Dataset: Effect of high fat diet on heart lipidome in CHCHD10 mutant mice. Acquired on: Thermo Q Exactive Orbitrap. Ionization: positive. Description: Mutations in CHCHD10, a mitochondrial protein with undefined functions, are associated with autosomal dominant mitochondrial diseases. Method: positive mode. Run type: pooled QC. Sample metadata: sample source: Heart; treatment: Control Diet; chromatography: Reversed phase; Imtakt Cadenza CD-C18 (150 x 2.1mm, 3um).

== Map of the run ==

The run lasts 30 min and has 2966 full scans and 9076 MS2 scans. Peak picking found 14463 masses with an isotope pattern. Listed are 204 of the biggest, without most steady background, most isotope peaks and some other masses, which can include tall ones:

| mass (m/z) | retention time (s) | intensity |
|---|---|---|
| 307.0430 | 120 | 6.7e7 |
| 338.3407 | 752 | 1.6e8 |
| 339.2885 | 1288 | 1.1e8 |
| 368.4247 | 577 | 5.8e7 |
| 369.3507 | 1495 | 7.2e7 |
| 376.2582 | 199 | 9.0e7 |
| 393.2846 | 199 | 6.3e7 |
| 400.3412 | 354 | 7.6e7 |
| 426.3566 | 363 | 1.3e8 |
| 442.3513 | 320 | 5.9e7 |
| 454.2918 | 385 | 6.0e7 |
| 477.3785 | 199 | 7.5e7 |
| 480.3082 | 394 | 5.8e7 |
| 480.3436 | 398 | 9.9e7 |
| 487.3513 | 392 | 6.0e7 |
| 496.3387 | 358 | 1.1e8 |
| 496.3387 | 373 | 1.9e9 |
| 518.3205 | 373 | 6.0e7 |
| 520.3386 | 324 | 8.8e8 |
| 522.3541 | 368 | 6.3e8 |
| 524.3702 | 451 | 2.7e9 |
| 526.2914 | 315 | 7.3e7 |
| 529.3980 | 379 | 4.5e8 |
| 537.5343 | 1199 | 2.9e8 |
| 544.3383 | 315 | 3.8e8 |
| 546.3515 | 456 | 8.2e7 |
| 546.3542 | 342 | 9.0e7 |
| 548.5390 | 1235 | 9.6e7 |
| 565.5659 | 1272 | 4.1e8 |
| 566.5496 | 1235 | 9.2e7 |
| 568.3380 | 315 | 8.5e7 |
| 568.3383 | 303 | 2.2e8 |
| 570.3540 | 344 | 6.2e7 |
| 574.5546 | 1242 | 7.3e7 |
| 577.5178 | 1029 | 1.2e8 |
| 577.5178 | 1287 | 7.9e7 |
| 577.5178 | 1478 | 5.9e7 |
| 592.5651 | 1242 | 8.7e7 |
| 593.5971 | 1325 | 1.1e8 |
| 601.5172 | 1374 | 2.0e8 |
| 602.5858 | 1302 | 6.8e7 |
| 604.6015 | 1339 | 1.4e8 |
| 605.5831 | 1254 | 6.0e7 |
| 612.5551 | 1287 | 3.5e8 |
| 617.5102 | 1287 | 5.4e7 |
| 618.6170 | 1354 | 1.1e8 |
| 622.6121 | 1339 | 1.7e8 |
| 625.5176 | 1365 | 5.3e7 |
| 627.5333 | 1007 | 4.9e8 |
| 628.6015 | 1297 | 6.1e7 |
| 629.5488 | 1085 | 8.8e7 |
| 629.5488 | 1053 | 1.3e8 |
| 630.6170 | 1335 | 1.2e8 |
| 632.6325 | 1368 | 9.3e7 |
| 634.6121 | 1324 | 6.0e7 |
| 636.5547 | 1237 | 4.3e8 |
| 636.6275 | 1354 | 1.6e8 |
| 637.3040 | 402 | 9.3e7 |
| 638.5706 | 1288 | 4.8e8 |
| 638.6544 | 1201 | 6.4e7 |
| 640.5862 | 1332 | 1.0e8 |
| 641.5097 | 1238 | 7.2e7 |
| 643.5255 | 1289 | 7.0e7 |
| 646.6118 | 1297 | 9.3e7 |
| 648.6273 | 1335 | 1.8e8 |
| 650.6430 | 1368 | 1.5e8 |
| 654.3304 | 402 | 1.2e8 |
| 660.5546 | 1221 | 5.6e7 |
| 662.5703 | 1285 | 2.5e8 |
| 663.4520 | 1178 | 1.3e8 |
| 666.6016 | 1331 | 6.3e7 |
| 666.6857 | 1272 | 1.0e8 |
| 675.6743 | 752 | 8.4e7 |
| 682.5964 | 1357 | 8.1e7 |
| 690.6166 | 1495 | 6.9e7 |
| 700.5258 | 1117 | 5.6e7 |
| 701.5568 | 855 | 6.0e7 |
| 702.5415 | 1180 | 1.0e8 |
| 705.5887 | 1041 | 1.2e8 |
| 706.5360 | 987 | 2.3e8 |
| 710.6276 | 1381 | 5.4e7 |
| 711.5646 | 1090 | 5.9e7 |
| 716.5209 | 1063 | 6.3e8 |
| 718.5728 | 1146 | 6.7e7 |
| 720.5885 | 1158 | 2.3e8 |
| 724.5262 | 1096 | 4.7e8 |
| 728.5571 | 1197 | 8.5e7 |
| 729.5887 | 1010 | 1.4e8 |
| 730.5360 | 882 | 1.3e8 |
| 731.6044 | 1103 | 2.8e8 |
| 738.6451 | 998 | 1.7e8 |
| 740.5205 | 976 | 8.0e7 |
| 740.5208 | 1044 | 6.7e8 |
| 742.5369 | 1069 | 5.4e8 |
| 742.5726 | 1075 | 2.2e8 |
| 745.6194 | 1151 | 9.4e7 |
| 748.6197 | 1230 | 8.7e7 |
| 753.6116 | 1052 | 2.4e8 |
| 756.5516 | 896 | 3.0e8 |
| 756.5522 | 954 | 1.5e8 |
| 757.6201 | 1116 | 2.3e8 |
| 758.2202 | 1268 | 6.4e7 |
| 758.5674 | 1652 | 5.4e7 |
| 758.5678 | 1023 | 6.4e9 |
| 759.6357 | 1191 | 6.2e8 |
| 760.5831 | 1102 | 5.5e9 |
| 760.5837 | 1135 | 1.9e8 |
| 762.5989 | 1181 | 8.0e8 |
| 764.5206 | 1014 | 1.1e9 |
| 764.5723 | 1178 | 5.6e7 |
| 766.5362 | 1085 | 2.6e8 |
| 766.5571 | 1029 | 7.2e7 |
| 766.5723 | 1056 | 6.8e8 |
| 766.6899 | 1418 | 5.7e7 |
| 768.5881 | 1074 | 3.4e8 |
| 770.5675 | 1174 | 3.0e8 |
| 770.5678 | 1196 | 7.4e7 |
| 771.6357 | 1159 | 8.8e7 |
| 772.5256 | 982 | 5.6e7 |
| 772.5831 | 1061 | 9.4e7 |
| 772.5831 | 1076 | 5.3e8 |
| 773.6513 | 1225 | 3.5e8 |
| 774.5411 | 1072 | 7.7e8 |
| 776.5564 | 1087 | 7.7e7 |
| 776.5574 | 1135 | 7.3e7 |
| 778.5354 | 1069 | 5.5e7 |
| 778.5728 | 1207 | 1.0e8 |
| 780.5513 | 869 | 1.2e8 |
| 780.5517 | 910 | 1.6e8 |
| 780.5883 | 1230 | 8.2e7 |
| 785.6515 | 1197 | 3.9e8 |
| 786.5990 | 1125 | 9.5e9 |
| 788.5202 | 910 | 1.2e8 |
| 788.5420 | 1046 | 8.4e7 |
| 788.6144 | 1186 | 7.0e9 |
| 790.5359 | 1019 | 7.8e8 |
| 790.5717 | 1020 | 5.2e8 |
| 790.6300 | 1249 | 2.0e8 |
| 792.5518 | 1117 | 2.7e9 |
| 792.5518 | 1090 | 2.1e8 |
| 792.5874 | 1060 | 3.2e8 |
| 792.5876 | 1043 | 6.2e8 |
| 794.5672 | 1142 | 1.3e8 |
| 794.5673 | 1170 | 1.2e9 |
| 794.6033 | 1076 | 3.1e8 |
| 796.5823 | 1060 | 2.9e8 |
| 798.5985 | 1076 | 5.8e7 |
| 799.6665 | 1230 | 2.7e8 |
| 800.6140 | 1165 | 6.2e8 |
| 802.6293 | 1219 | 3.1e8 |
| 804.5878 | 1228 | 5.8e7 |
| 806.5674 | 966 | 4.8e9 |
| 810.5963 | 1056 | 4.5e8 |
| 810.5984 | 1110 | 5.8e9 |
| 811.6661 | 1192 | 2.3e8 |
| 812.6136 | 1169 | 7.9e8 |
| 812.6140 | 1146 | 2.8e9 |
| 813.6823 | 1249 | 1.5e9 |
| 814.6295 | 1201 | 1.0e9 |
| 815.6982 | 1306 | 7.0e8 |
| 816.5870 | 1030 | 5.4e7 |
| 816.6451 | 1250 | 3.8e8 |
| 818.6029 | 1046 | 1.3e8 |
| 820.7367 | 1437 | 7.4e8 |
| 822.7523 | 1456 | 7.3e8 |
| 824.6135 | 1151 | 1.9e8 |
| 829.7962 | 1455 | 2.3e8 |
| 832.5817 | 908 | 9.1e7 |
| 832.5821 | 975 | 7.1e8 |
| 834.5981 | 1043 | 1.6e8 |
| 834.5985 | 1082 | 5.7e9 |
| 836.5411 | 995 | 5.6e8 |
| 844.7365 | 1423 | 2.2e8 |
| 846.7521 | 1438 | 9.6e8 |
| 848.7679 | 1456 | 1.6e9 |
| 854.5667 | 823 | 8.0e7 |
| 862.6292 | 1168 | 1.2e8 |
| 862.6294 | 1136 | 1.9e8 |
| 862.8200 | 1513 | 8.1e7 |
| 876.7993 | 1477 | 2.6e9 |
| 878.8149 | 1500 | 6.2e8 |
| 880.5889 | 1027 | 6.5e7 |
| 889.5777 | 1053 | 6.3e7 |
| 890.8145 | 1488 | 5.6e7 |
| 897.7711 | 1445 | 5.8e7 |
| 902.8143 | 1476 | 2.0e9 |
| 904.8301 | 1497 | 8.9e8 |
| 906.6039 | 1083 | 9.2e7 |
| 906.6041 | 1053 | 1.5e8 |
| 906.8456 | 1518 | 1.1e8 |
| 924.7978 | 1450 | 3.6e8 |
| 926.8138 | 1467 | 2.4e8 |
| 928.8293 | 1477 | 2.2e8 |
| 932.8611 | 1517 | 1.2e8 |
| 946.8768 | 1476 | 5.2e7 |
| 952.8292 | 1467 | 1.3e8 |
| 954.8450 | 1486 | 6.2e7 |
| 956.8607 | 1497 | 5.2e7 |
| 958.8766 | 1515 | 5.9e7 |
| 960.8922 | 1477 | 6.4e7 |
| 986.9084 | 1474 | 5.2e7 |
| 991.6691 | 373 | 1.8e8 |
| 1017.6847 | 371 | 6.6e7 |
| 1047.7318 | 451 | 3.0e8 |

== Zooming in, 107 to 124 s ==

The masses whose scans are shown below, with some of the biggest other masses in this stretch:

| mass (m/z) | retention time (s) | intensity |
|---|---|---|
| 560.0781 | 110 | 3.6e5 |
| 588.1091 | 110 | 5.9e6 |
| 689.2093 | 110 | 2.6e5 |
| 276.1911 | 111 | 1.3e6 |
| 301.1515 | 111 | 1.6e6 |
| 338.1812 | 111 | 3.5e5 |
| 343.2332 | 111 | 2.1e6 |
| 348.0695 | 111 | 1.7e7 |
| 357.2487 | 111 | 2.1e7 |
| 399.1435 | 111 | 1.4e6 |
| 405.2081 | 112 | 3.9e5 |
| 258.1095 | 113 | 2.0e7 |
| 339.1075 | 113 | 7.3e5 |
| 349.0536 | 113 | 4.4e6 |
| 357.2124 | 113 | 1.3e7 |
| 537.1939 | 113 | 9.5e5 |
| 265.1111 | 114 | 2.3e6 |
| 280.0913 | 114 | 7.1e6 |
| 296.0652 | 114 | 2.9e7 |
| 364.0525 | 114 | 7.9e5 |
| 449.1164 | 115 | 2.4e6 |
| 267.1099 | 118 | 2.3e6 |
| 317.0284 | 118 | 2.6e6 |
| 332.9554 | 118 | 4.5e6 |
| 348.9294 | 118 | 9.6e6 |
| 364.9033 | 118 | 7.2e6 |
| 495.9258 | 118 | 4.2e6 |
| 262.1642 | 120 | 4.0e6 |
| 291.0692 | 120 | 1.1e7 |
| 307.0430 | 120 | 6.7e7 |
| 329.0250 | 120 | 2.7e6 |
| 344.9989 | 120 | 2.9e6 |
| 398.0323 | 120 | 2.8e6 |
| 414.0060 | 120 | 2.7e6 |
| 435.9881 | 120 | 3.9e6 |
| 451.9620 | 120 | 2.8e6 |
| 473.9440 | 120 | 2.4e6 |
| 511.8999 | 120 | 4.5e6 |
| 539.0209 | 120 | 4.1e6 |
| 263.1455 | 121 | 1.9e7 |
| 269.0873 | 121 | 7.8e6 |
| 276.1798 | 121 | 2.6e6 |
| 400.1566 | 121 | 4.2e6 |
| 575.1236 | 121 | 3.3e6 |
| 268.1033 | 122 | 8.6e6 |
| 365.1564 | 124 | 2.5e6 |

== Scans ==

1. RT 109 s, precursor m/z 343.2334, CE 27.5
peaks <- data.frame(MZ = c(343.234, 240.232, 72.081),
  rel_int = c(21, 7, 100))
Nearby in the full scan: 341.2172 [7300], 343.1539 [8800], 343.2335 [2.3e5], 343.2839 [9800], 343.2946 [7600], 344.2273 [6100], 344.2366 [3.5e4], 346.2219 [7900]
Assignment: Ion formula C16H31N4O4+; adduct and structure open.
Peak assignments: 72.081 = C4H10N+; 240.232 = C15H30NO+; 343.234 = precursor

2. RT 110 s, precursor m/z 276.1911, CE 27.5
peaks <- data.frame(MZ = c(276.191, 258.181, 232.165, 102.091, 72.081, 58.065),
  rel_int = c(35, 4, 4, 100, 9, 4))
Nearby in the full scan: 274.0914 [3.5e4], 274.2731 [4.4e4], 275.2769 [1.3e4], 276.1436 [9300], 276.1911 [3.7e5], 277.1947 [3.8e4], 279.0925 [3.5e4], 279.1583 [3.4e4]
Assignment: Likely formula C12H25N3O4 ([M+H]+, ion C12H26N3O4+). Likely class: Carboxylic acids and derivatives.
Peak assignments: 72.081 = C4H10N+; 102.091 = C5H12NO+; 232.165 = C10H22N3O3+; 276.191 = precursor

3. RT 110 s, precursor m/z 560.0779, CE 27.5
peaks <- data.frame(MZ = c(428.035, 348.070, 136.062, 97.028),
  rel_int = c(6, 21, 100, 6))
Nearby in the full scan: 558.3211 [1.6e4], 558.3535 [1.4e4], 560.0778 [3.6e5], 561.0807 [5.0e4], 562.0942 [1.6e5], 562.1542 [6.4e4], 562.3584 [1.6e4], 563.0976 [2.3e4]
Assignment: [M+H]+ of C15H23N5O14P2: Adenosine 5'-diphosphoribose, Nc1ncnc2c1ncn2C1OC(COP(=O)(O)OP(=O)(O)OCC(O)C(O)C(O)C=O)C(O)C1O, or an isomer much like it.
Peak assignments: 97.028 = C5H5O2+; 136.062 = C5H6N5+; 348.070 = C10H15N5O7P+
Possible structures for C15H23N5O14P2 [M+H]+ (probability): 13% Adenosine 5'-diphosphoribose, Nc1ncnc2c1ncn2C1OC(COP(=O)(O)OP(=O)(O)OCC2OC(O)C(O)C2O)C(O)C1O; 87% none of these

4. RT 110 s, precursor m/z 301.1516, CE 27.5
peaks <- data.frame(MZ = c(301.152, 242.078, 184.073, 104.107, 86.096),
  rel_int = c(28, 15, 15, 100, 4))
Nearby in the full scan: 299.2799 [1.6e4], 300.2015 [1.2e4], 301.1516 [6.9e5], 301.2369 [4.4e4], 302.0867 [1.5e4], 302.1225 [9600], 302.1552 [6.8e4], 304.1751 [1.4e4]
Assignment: Formula C10H25N2O6P ([M+H]+), rings plus double bonds: 0. No structure assigned.
Peak assignments: 86.096 = C5H12N+; 104.107 = C5H14NO+; 242.078 = C7H17NO6P+; 301.152 = precursor

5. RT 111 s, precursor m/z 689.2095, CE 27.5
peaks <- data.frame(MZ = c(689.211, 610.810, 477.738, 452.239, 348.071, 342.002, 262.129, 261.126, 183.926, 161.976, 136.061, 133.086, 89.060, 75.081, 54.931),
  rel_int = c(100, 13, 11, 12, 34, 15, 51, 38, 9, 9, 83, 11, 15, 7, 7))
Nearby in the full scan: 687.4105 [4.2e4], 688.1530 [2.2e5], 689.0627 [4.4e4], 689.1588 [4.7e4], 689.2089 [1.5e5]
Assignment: Small ions: 136.061 C5H6N5+, 133.086 C6H13O3+, 89.060 C4H9O2+, 75.081 C4H11O+. Possible markers: 136.061 (protonated adenine), 89.060 (polyethylene glycol unit).

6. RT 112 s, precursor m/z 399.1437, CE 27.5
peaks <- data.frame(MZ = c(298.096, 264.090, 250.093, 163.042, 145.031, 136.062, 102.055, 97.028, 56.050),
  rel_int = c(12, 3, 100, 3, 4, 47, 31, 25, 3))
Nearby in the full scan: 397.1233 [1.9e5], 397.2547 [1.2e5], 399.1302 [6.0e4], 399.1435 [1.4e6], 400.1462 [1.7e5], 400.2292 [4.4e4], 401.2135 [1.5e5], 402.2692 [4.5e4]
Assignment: Putatively S-adenosyl-L-methionine (C15H22N6O5S, [M+H]+): C[S+](CCC(N)C(=O)[O-])CC1OC(n2cnc3c(N)ncnc32)C(O)C1O No standard was run, so an isomer is possible.
Peak assignments: 56.050 = C3H6N+; 97.028 = C5H5O2+; 102.055 = C4H8NO2+; 136.062 = C5H6N5+ protonated adenine; 145.031 = C6H9O2S+; 163.042 = C6H11O3S+; 250.093 = C10H12N5O3+; 298.096 = C11H16N5O3S+

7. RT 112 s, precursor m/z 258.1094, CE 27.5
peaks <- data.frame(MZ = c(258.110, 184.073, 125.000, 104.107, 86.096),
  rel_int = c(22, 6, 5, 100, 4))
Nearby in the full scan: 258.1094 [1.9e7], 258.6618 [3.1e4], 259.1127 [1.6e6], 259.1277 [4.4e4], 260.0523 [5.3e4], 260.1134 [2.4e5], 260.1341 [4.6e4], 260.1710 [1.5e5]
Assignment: Putatively Glycero-3-phosphocholine (C8H21NO6P, [M]+): C[N+](C)(C)CCOP(=O)(O)OCC(O)CO Stereochemistry is not determined. Class: Lipids and lipid-like molecules > Glycerophospholipids.
Peak assignments: 86.096 = C5H12N+; 104.107 = C5H14NO+; 125.000 = C2H6O4P+; 258.110 = precursor

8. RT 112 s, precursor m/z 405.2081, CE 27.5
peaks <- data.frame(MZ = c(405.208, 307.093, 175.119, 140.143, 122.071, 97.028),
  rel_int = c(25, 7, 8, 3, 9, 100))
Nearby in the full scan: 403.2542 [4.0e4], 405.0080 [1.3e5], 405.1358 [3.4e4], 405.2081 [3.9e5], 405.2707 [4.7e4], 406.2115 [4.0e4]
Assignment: Likely formula C15H28N6O7 ([M+H]+, ion C15H29N6O7+). A better scan would help confirm this.
Peak assignments: 97.028 = C5H5O2+; 122.071 = C6H8N3+; 175.119 = C6H15N4O2+; 405.208 = precursor

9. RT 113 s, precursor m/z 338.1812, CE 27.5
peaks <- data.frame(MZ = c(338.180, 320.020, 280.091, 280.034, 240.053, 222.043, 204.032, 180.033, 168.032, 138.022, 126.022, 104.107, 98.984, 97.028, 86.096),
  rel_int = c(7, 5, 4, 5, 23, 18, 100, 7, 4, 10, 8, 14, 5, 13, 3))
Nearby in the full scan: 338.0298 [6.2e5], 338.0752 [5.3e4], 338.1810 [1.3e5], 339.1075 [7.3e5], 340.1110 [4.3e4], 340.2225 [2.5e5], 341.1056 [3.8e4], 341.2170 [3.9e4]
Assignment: Small ions: 104.107 C5H14NO+, 97.028 C5H5O2+. The spectrum may be mixed.

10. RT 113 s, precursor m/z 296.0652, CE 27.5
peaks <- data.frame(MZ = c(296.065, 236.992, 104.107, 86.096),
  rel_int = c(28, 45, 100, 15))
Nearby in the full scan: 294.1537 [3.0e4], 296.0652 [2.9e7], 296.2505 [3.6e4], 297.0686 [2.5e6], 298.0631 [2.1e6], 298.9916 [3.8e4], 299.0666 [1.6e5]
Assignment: [M+K]+ of C8H20NO6P: Glycero-3-phosphocholine, C[N+](C)(C)CCOP(=O)([O-])OCC(O)CO.
Peak assignments: 86.096 = C5H12N+; 104.107 = C5H14NO+ choline; 236.992 = C5H11KO6P+; 296.065 = precursor
Possible structures for C8H20NO6P [M+K]+ (probability): 95% Glycero-3-phosphocholine, C[N+](C)(C)CCOP(=O)([O-])OCC(O)CO; 5% none of these

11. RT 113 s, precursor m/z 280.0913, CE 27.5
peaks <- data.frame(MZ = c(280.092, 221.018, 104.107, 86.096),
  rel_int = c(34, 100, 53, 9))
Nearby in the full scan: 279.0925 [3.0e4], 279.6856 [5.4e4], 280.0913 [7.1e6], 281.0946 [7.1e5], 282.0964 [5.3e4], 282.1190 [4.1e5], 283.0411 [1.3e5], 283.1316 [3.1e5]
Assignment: Comes out with scan 10, and together they fit one molecule, C8H20NO6P, as [M+K]+ there and [M+Na]+ here. [M+Na]+ of C8H20NO6P: Glycero-3-phosphocholine, C[N+](C)(C)CCOP(=O)([O-])OCC(O)CO. Likely class: Glycerophospholipids.
Peak assignments: 86.096 = C5H12N+; 104.107 = C5H14NO+ choline; 221.018 = C5H11NaO6P+; 280.092 = precursor
Possible structures for C8H20NO6P [M+Na]+ (probability): 98% Glycero-3-phosphocholine, C[N+](C)(C)CCOP(=O)([O-])OCC(O)CO; 2% none of these

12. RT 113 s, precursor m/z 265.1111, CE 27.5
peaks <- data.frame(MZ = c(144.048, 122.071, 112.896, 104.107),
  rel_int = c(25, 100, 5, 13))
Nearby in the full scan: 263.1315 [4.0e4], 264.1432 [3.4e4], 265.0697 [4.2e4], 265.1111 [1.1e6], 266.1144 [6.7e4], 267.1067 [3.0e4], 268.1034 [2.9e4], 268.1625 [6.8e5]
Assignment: Ion formula C12H17N4OS+; adduct and structure open. Likely class: Diazines.
Peak assignments: 122.071 = C6H8N3+; 144.048 = C6H10NOS+

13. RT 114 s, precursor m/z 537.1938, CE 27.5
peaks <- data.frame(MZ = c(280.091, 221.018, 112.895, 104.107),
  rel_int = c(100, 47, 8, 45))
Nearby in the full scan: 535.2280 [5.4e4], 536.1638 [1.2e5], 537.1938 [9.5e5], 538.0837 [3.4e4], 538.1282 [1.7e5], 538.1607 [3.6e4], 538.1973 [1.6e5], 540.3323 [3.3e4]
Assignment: Elutes with scan 10, and together they fit one molecule, C8H20NO6P, as [M+K]+ there and [2M+Na]+ here. So this ion is probably C16H40N2NaO12P2+.
Peak assignments: 104.107 = C5H14NO+; 280.091 = C8H20NNaO6P+

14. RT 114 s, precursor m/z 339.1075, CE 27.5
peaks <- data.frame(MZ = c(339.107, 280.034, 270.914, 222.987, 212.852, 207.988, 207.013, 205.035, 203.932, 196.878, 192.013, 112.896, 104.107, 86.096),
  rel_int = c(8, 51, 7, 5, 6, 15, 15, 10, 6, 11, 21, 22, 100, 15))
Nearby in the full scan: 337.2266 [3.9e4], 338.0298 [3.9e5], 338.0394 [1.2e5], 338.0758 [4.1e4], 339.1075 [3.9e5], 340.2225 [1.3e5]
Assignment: Comes out with scan 4, and together they fit one molecule, C10H25N2O6P, as [M+H]+ there and [M+K]+ here. Without that clue: Neutral losses: C3H9N to 280.034. Small ions: 104.107 C5H14NO+, 86.096 C5H12N+. Possible markers: 104.107 (choline), 86.096 (leucine or isoleucine immonium).

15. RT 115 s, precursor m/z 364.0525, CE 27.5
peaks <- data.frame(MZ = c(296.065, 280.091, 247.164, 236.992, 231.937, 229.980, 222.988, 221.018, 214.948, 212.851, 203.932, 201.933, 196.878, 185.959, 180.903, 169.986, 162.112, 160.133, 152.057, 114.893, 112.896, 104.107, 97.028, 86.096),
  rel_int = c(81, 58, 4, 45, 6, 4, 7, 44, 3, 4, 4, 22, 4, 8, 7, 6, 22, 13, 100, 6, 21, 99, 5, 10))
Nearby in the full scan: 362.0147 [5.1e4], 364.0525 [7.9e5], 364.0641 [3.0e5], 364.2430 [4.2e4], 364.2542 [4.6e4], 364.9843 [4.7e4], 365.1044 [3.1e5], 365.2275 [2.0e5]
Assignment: Tentative composition C9H21KNNaO8P+. Another ion of the same compound would help confirm this.
Peak assignments: 86.096 = C5H12N+; 97.028 = C5H5O2+; 104.107 = C5H14NO+; 160.133 = C8H18NO2+; 162.112 = C7H16NO3+; 231.937 = C2H5KNNaO6P+; 236.992 = C5H11KO6P+; 280.091 = C8H20NNaO6P+; 296.065 = C8H20KNO6P+

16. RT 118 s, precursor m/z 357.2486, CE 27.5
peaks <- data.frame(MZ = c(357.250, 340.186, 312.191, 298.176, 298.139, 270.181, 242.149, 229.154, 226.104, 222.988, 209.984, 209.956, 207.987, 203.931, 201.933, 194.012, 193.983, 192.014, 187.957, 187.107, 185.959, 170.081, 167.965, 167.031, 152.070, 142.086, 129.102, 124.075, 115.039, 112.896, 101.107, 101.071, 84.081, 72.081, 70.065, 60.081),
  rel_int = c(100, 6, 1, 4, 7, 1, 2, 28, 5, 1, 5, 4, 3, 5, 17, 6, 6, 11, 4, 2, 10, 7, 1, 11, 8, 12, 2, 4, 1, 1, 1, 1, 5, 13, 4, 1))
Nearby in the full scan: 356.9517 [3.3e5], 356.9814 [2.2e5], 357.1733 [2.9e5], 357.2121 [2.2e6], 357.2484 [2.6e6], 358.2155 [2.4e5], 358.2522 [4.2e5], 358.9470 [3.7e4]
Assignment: Tentative composition C17H33N4O4+. This spectrum alone may not be enough to confirm it. The spectrum may be mixed.

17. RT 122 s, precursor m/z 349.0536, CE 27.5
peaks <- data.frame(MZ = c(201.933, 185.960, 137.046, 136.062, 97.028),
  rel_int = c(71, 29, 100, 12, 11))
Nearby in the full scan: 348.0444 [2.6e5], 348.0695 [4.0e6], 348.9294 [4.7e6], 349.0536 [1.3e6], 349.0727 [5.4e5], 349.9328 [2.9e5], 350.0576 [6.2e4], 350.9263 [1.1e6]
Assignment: [M+H]+ of C10H13N4O8P; best candidate, uncertain: Inosine-5'-monophosphate, O=c1nc[nH]c2c1ncn2C1OC(COP(=O)(O)O)C(O)C1O. The spectrum may be mixed.

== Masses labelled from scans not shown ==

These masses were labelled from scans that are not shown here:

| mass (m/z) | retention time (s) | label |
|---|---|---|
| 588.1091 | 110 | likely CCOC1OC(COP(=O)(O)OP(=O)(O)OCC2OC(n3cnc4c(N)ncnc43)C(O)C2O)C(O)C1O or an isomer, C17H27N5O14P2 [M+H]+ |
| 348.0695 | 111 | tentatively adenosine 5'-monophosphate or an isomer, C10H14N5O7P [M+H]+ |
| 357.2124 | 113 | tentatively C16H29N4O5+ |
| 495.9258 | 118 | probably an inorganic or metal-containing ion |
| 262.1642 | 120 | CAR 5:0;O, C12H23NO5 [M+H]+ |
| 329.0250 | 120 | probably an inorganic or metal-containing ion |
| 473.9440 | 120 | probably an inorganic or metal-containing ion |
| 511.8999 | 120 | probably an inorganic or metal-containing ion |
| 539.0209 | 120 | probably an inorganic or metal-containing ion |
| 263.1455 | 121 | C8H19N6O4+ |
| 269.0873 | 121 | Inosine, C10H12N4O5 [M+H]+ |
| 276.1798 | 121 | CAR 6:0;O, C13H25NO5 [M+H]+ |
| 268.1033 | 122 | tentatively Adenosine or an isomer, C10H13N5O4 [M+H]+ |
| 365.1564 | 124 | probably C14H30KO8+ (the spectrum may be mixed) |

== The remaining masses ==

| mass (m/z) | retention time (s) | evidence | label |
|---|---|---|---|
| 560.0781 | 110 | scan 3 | Adenosine 5'-diphosphoribose or an isomer, C15H23N5O14P2 [M+H]+ |
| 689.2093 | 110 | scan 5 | unknown |
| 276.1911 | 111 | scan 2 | probably C12H25N3O4 [M+H]+ |
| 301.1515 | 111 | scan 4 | probably C10H25N2O6P [M+H]+ |
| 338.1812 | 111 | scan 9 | unknown |
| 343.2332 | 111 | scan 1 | C16H31N4O4+ |
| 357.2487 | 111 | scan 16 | tentatively C17H33N4O4+ (the spectrum may be mixed) |
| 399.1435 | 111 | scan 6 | putatively S-adenosyl-L-methionine, C15H22N6O5S [M+H]+ |
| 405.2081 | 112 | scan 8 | probably C15H28N6O7 [M+H]+ |
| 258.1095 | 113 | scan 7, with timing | putatively Glycero-3-phosphocholine, C8H21NO6P [M]+, though it may just be [M+H]+ of the molecule that gives 296.0652 (Glycero-3-phosphocholine) |
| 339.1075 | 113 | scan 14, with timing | probably [M+K]+ of the molecule that gives 301.1515 (C10H25N2O6P) |
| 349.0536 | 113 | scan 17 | tentatively Inosine-5'-monophosphate, C10H13N4O8P [M+H]+ (the spectrum may be mixed) |
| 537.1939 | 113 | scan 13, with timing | probably [2M+Na]+ of the molecule that gives 296.0652 (Glycero-3-phosphocholine) |
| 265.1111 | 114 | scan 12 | C12H17N4OS+ |
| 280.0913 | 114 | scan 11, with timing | probably [M+Na]+ of the molecule that gives 296.0652 (Glycero-3-phosphocholine) |
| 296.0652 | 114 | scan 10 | Glycero-3-phosphocholine, C8H20NO6P [M+K]+ |
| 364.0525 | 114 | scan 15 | tentatively C9H21KNNaO8P+ |
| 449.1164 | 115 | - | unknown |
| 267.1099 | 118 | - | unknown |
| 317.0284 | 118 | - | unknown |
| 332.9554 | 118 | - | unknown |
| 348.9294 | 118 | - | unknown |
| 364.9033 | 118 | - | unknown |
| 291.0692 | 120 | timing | probably [M+Na]+ of the molecule that gives 269.0873 (Inosine) |
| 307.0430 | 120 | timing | probably [M+K]+ of the molecule that gives 269.0873 (Inosine) |
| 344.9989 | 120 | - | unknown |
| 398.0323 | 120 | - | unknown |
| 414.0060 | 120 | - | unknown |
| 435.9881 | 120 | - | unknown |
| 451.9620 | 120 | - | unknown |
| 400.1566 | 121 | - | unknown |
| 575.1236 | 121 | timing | probably [2M+K]+ of the molecule that gives 269.0873 (Inosine) |

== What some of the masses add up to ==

- At 111 s, 2 masses probably come from one molecule, C10H25N2O6P: 301.1515 [M+H]+ and 339.1075 [M+K]+.
- At 114 s, 3 masses probably come from one molecule, Glycero-3-phosphocholine (C8H20NO6P): 296.0652 [M+K]+, 280.0913 [M+Na]+ and 537.1939 [2M+Na]+.
- At 121 s, 4 masses probably come from one molecule, Inosine (C10H12N4O5): 269.0873 [M+H]+, 291.0692 [M+Na]+, 307.0430 [M+K]+ and 575.1236 [2M+K]+.